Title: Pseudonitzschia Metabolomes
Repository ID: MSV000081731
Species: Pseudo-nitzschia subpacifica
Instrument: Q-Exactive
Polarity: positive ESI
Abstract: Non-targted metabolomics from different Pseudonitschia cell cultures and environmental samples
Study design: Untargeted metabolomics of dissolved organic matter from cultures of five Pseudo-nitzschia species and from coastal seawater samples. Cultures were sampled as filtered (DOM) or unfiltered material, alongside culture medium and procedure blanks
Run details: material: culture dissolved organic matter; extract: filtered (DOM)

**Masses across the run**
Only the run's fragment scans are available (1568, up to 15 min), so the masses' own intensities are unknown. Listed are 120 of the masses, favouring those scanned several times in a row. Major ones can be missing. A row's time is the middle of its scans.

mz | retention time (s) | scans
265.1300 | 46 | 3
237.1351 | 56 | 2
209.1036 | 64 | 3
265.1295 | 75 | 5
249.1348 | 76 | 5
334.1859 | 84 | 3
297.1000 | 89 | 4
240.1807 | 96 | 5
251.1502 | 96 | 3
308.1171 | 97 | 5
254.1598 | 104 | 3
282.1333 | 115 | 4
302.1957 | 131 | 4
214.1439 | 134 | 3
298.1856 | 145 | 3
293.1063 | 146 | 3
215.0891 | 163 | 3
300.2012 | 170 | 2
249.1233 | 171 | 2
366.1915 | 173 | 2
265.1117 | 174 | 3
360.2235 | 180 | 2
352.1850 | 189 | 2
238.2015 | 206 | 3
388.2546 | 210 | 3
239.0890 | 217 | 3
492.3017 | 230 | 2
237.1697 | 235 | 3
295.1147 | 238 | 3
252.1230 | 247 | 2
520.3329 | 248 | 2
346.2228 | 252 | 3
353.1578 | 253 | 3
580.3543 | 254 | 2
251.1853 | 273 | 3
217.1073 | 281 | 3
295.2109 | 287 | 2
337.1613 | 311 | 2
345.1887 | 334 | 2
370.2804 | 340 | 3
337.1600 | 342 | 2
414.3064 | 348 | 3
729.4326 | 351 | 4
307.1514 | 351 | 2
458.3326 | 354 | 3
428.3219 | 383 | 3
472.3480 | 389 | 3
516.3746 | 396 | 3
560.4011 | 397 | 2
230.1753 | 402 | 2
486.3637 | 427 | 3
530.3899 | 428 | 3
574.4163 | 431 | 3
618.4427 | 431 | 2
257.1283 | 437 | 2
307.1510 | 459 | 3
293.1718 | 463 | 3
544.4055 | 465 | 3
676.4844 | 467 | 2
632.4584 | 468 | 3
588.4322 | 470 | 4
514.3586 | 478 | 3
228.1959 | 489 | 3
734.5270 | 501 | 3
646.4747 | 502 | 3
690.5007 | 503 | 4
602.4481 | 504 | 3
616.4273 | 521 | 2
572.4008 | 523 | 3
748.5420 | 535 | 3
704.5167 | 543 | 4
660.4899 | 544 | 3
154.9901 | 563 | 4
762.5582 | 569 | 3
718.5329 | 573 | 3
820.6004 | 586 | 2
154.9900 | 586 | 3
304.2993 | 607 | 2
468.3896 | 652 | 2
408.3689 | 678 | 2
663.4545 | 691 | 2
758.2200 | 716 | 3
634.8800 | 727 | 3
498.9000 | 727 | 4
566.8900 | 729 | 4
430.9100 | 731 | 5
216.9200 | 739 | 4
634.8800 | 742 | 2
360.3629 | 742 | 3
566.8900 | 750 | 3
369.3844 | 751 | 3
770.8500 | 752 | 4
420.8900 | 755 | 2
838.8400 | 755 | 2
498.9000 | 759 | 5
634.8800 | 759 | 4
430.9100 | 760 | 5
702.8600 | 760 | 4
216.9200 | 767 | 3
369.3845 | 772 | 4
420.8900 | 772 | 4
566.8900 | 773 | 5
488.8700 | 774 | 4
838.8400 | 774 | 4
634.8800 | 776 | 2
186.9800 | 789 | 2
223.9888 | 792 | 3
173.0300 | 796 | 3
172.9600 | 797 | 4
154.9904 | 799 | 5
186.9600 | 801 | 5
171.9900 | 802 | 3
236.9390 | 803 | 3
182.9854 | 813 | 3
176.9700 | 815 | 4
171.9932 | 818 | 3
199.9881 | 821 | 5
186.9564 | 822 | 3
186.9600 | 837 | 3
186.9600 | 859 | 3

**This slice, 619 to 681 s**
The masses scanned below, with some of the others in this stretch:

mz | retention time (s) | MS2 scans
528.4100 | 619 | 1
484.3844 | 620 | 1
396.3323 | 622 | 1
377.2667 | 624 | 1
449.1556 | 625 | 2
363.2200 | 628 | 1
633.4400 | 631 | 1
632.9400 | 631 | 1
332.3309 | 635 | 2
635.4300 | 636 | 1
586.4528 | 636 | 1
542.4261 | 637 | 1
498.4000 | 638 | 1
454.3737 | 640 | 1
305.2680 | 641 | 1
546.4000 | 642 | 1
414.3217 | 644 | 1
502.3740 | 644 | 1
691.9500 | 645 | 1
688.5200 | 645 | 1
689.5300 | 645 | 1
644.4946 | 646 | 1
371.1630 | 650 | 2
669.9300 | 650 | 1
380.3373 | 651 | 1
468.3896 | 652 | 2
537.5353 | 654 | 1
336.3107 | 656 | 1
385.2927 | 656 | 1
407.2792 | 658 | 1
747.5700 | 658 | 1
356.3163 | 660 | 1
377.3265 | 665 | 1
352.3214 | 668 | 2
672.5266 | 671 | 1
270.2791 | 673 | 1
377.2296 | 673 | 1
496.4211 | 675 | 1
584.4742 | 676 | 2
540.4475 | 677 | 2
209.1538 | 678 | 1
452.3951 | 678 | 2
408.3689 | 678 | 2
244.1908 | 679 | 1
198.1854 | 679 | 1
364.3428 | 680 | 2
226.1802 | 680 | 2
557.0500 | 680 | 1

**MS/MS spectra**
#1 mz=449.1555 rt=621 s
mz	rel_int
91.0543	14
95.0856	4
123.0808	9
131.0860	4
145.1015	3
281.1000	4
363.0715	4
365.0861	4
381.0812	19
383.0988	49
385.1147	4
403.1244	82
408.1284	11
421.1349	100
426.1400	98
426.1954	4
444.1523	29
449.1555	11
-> By mass alone: 123.0808 C8H11O+, 91.0543 C7H7+. No confident formula. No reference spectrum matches.

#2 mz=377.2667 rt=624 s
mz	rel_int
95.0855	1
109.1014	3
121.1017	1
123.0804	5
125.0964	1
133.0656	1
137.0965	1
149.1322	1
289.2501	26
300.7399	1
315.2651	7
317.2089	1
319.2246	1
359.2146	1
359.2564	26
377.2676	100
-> Likely formula C21H38O4 ([M+Na]+, ion C21H38NaO4+).
Possible structures for C21H38O4 [M+Na]+ (probability): Rioprostil, CCCCC(C)(O)CC=CC1C(O)CC(=O)C1CCCCCCCO 12%; CCCCC(CC)CC(C)=CC1(CC)CC(CC)C(CC(=O)O)OO1 6%; other 82%
Assigned peaks: 377.2676 C21H38NaO4+ precursor; 359.2564 C21H36NaO3+ (H2O lost); 315.2651 C20H36NaO+ (CH2O3 lost); 289.2501 C18H34NaO+ (C3H4O3 lost); 137.0965 C9H13O+; 133.0656 C9H9O+; 125.0964 C8H13O+; 123.0804 C8H11O+; 121.1017 C9H13+; 109.1014 C8H13+

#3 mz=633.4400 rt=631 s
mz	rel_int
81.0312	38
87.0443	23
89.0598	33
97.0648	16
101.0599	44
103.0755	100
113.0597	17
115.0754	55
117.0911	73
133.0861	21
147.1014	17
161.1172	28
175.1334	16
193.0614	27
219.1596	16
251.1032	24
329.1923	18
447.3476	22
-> By mass alone: 161.1172 C8H17O3+, 147.1014 C7H15O3+, 133.0861 C6H13O3+, 117.0911 C6H13O2+, 115.0754 C6H11O2+, 113.0597 C6H9O2+, 103.0755 C5H11O2+, 101.0599 C5H9O2+, 97.0648 C6H9O+, 89.0598 C4H9O2+, 87.0443 C4H7O2+. Commonly read as 133.0861 (polyethylene glycol unit), 89.0598 (polyethylene glycol unit), though other structures fit. No confident formula. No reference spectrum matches.

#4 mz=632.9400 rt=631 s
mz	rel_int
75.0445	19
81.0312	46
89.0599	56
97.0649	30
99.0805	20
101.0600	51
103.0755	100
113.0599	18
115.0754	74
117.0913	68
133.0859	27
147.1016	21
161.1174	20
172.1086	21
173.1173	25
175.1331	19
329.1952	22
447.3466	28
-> By mass alone: 173.1173 C9H17O3+, 172.1086 C7H14N3O2+, 161.1174 C8H17O3+, 147.1016 C7H15O3+, 133.0859 C6H13O3+, 117.0913 C6H13O2+, 115.0754 C6H11O2+, 113.0599 C6H9O2+, 103.0755 C5H11O2+, 101.0600 C5H9O2+, 99.0805 C6H11O+, 97.0649 C6H9O+, 89.0599 C4H9O2+, 75.0445 C3H7O2+. Commonly read as 133.0859 (polyethylene glycol unit), 89.0599 (polyethylene glycol unit), though other structures fit. No confident formula. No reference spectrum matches.

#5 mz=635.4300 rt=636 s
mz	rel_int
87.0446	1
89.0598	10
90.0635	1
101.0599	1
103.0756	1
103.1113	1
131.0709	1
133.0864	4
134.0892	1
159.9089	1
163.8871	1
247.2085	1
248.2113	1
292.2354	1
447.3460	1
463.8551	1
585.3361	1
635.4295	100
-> By mass alone: 133.0864 C6H13O3+, 131.0709 C6H11O3+, 103.1113 C6H15O+, 103.0756 C5H11O2+, 101.0599 C5H9O2+, 89.0598 C4H9O2+, 87.0446 C4H7O2+. Commonly read as 133.0864 (polyethylene glycol unit), 89.0598 (polyethylene glycol unit), though other structures fit. No confident formula. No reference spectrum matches.

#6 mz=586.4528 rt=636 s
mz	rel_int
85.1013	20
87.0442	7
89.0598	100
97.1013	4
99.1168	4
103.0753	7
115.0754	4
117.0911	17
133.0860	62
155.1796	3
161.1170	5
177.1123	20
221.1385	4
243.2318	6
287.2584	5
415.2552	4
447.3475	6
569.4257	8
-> [M+NH4]+ of C29H60O10; a weak lead is CCCCCCCCCCCOCCOCCOCCOCCOCCOCCOCCOCCOCCO or something close to it.
Assigned peaks: 569.4257 C29H61O10+ (NH3 lost); 415.2552 C18H39O10+ (C11H25N lost); 287.2584 C17H35O3+; 243.2318 C15H31O2+; 177.1123 C8H17O4+; 161.1170 C8H17O3+; 133.0860 C6H13O3+; 117.0911 C6H13O2+; 115.0754 C6H11O2+; 103.0753 C5H11O2+; 97.1013 C7H13+; 89.0598 C4H9O2+; 87.0442 C4H7O2+; 85.1013 C6H13+

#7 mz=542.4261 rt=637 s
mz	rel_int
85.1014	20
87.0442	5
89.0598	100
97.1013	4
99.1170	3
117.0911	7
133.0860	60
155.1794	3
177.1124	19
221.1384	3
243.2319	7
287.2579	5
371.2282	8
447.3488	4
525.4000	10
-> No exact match. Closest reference: Polidocanol, CCCCCCCCCCCCOCCOCCOCCOCCOCCOCCOCCOCCOCCO ([M+NH4]+ 600.4681), shifted by -58.0419 (-C3H6O). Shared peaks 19, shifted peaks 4. Formula C27H56O9, [M+NH4]+. The link is tentative.
Assigned peaks: 525.4000 C27H57O9+ (NH3 lost); 371.2282 C16H35O9+ (C11H25N lost); 243.2319 C15H31O2+; 221.1384 C10H21O5+; 177.1124 C8H17O4+; 155.1794 C11H23+; 133.0860 C6H13O3+; 117.0911 C6H13O2+; 99.1170 C7H15+; 97.1013 C7H13+; 89.0598 C4H9O2+; 87.0442 C4H7O2+; 85.1014 C6H13+

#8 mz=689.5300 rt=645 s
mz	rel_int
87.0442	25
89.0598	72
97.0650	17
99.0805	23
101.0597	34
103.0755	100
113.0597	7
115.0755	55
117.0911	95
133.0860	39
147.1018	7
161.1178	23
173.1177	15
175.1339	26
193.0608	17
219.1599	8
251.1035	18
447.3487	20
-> By mass alone: 173.1177 C9H17O3+, 161.1178 C8H17O3+, 147.1018 C7H15O3+, 133.0860 C6H13O3+, 117.0911 C6H13O2+, 115.0755 C6H11O2+, 113.0597 C6H9O2+, 103.0755 C5H11O2+, 101.0597 C5H9O2+, 99.0805 C6H11O+, 97.0650 C6H9O+, 89.0598 C4H9O2+, 87.0442 C4H7O2+. Commonly read as 133.0860 (polyethylene glycol unit), 89.0598 (polyethylene glycol unit), though other structures fit. No confident formula. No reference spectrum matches.

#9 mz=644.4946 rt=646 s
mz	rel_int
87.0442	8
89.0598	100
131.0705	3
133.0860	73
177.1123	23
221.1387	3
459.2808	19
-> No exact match. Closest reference: Polidocanol, CCCCCCCCCCCCOCCOCCOCCOCCOCCOCCOCCOCCOCCO ([M+NH4]+ 600.4681), shifted by +44.0262 (+C2H4O). 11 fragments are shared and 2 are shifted. That gives C32H66O11 ([M+NH4]+). Treat the relationship as a lead only.
Assigned peaks: 459.2808 C20H43O11+ (C12H27N lost); 221.1387 C10H21O5+; 177.1123 C8H17O4+; 133.0860 C6H13O3+; 131.0705 C6H11O3+; 89.0598 C4H9O2+; 87.0442 C4H7O2+

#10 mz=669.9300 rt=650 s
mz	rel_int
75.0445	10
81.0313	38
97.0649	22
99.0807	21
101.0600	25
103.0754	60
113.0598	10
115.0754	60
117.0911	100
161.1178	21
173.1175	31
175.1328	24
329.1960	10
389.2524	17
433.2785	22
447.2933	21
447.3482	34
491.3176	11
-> By mass alone: 173.1175 C9H17O3+, 161.1178 C8H17O3+, 117.0911 C6H13O2+, 115.0754 C6H11O2+, 113.0598 C6H9O2+, 103.0754 C5H11O2+, 101.0600 C5H9O2+, 99.0807 C6H11O+, 97.0649 C6H9O+, 75.0445 C3H7O2+. No confident formula. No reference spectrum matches.

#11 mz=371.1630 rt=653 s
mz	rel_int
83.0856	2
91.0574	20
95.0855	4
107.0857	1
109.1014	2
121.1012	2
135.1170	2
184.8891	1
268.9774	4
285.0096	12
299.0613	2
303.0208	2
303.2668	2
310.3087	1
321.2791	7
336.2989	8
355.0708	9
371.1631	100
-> Tentative composition C25H23O3+. May be an in-source fragment.

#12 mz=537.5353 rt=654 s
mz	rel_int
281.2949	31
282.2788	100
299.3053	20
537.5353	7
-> Likely formula C34H68N2O2 ([M+H]+, ion C34H69N2O2+). Likely class: Fatty Acyls.
Possible structures for C34H68N2O2 [M+H]+ (probability): N-[2-(hexadecanoylamino)ethyl]hexadecanamide, CCCCCCCCCCCCCCCC(=O)NCCNC(=O)CCCCCCCCCCCCCCC 52%; 2-hexyl-N-[2-(2-hexyldecanoylamino)ethyl]decanamide, CCCCCCCCC(CCCCCC)C(=O)NCCNC(=O)C(CCCCCC)CCCCCCCC 4%; other 44%
Assigned peaks: 537.5353 C34H69N2O2+ precursor; 299.3053 C18H39N2O+; 282.2788 C18H36NO+; 281.2949 C18H37N2+

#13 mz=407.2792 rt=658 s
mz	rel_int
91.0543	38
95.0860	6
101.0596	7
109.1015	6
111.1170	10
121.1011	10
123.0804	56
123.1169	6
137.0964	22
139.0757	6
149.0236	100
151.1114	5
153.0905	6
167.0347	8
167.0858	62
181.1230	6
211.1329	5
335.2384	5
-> Composition C24H39O5+; not identified further.
Assigned peaks: 335.2384 C24H31O+; 211.1329 C12H19O3+ (C12H20O2 lost); 181.1230 C11H17O2+; 167.0858 C13H11+; 167.0347 C8H7O4+; 153.0905 C9H13O2+; 151.1114 C10H15O+; 149.0236 C8H5O3+; 139.0757 C8H11O2+; 137.0964 C9H13O+; 123.1169 C9H15+; 123.0804 C8H11O+; 121.1011 C9H13+; 111.1170 C8H15+; 109.1015 C8H13+; 101.0596 C5H9O2+; 95.0860 C7H11+; 91.0543 C7H7+

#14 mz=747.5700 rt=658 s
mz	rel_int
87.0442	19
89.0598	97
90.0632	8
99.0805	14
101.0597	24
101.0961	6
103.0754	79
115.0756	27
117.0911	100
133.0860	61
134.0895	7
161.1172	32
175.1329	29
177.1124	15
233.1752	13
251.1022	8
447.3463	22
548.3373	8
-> By mass alone: 161.1172 C8H17O3+, 133.0860 C6H13O3+, 117.0911 C6H13O2+, 115.0756 C6H11O2+, 103.0754 C5H11O2+, 101.0961 C6H13O+, 101.0597 C5H9O2+, 99.0805 C6H11O+, 89.0598 C4H9O2+, 87.0442 C4H7O2+. Commonly read as 133.0860 (polyethylene glycol unit), 89.0598 (polyethylene glycol unit), though other structures fit. No confident formula. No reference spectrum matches.

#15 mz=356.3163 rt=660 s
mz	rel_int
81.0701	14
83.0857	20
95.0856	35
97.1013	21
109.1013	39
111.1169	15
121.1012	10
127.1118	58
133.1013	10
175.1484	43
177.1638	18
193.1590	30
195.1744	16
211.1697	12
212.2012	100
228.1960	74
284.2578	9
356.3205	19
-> Composition C21H42NO3+; not identified further.
Assigned peaks: 356.3205 C21H42NO3+ precursor; 284.2578 C17H34NO2+ (C4H8O lost); 228.1960 C13H26NO2+ (C8H16O lost); 212.2012 C13H26NO+ (C8H16O2 lost); 211.1697 C13H23O2+ (C8H19NO lost); 195.1744 C13H23O+ (C8H19NO2 lost); 193.1590 C13H21O+; 177.1638 C13H21+; 175.1484 C13H19+; 133.1013 C10H13+; 127.1118 C8H15O+; 121.1012 C9H13+; 111.1169 C8H15+; 109.1013 C8H13+; 97.1013 C7H13+; 95.0856 C7H11+; 83.0857 C6H11+; 81.0701 C6H9+

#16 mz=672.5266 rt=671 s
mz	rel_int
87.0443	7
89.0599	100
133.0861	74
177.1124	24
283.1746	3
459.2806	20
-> Likely formula C34H70O11 ([M+NH4]+, ion C34H74NO11+). Likely class: Organooxygen compounds.
Possible structures for C34H70O11 [M+NH4]+ (probability): CCCCCCCCCCCCCCOCCOCCOCCOCCOCCOCCOCCOCCOCCOCCO 28%; CCCCCCCCCCCCC(C)OCCOCCOCCOCCOCCOCCOCCOCCOCCOCCO (in silico) 5%; other 67%
Assigned peaks: 459.2806 C20H43O11+; 177.1124 C8H17O4+; 133.0861 C6H13O3+; 89.0599 C4H9O2+; 87.0443 C4H7O2+

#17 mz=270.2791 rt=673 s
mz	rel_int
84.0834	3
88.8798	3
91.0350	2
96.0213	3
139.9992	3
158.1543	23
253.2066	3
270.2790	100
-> Composition C17H36NO+; not identified further.
Assigned peaks: 270.2790 C17H36NO+ precursor; 158.1543 C9H20NO+ (C8H16 lost)

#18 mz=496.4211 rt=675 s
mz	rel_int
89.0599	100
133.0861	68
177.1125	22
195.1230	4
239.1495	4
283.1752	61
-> Likely formula C26H54O7 ([M+NH4]+, ion C26H58NO7+). Likely class: Organooxygen compounds.
Assigned peaks: 283.1752 C12H27O7+; 239.1495 C10H23O6+; 195.1230 C8H19O5+

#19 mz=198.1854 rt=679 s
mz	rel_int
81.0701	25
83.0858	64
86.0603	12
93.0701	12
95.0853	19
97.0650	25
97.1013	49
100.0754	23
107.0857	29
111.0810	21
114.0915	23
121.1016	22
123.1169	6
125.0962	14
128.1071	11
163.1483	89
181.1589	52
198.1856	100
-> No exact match. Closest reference: 3-hydroxylauric acid, CCCCCCCCCC(O)CC(=O)O ([M+H-H2O]+ 199.1693), shifted by -0.9840 (+HN -O). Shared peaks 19, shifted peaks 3. Ion formula C12H24NO+. Probably O replaced by NH (such as acid to amide); the site is not known.
Assigned peaks: 198.1856 C12H24NO+ precursor; 181.1589 C12H21O+ (NH3 lost); 163.1483 C12H19+ (H2O + NH3 lost); 128.1071 C7H14NO+ (C5H10 lost); 125.0962 C8H13O+ (C4H11N lost); 123.1169 C9H15+ (C3H9NO lost); 121.1016 C9H13+; 114.0915 C6H12NO+ (C6H12 lost); 111.0810 C7H11O+ (C5H13N lost); 107.0857 C8H11+; 100.0754 C5H10NO+ (C7H14 lost); 97.1013 C7H13+ (C5H11NO lost); 97.0650 C6H9O+ (C6H15N lost); 95.0853 C7H11+ (C5H13NO lost); 93.0701 C7H9+; 86.0603 C4H8NO+ (C8H16 lost); 83.0858 C6H11+ (C6H13NO lost); 81.0701 C6H9+ (C6H15NO lost)

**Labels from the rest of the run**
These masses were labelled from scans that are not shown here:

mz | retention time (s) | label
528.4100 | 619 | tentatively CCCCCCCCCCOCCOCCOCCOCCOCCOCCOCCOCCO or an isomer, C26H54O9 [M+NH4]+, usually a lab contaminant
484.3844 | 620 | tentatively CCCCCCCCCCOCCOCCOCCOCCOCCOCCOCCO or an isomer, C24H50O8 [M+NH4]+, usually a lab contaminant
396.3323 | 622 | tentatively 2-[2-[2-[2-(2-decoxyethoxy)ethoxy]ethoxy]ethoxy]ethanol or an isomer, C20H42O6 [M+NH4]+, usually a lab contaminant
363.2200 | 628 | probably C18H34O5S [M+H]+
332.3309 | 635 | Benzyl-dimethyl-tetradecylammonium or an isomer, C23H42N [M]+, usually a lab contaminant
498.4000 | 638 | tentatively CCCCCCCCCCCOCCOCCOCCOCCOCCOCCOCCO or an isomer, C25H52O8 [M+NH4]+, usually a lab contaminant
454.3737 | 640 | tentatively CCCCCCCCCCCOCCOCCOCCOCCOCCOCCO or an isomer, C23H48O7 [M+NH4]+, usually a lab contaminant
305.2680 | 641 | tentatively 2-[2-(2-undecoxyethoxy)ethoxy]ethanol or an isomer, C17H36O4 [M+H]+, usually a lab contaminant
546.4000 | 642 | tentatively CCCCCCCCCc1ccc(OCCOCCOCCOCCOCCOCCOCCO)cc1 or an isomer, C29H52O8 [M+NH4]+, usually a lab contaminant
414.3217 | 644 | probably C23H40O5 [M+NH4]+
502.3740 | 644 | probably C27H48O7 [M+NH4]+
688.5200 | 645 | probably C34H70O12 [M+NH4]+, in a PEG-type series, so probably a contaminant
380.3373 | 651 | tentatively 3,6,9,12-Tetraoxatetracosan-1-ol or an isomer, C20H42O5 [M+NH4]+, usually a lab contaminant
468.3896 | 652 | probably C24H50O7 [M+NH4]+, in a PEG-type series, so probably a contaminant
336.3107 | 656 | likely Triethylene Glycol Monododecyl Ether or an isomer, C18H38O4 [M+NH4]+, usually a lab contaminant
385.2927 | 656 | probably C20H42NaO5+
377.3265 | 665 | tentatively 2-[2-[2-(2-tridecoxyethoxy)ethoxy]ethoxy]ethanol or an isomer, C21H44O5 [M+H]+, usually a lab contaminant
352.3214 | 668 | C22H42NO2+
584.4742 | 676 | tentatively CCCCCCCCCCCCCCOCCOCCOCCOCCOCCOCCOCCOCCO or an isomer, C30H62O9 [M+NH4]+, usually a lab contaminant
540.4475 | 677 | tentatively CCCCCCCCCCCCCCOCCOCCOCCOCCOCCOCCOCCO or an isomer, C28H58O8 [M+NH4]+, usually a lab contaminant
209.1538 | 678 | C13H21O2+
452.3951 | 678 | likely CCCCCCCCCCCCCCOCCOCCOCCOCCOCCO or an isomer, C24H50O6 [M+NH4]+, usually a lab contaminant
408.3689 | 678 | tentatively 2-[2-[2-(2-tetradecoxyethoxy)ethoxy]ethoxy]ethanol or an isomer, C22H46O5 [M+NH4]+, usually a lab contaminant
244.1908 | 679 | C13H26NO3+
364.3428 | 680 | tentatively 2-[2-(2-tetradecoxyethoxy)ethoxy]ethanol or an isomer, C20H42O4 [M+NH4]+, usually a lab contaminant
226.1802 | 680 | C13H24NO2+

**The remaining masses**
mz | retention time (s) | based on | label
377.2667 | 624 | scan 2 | probably C21H38O4 [M+Na]+
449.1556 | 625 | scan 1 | unassigned
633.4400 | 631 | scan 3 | unassigned
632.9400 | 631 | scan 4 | unassigned
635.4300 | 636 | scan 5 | unassigned
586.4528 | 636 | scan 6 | tentatively CCCCCCCCCCCOCCOCCOCCOCCOCCOCCOCCOCCOCCO or an isomer, C29H60O10 [M+NH4]+, usually a lab contaminant
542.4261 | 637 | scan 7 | probably C27H56O9 [M+NH4]+, in a PEG-type series, so probably a contaminant
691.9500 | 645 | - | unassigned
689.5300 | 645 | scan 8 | unassigned
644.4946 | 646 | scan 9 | probably C32H66O11 [M+NH4]+, in a PEG-type series, so probably a contaminant
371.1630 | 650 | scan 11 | tentatively C25H23O3+
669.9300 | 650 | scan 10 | unassigned
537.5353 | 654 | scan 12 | probably C34H68N2O2 [M+H]+
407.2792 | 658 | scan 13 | C24H39O5+
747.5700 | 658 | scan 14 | unassigned
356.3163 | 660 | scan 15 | C21H42NO3+
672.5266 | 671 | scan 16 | probably C34H70O11 [M+NH4]+, in a PEG-type series, so probably a contaminant
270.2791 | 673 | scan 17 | C17H36NO+
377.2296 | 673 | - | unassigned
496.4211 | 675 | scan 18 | probably C26H54O7 [M+NH4]+, in a PEG-type series, so probably a contaminant
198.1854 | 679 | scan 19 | C12H24NO+
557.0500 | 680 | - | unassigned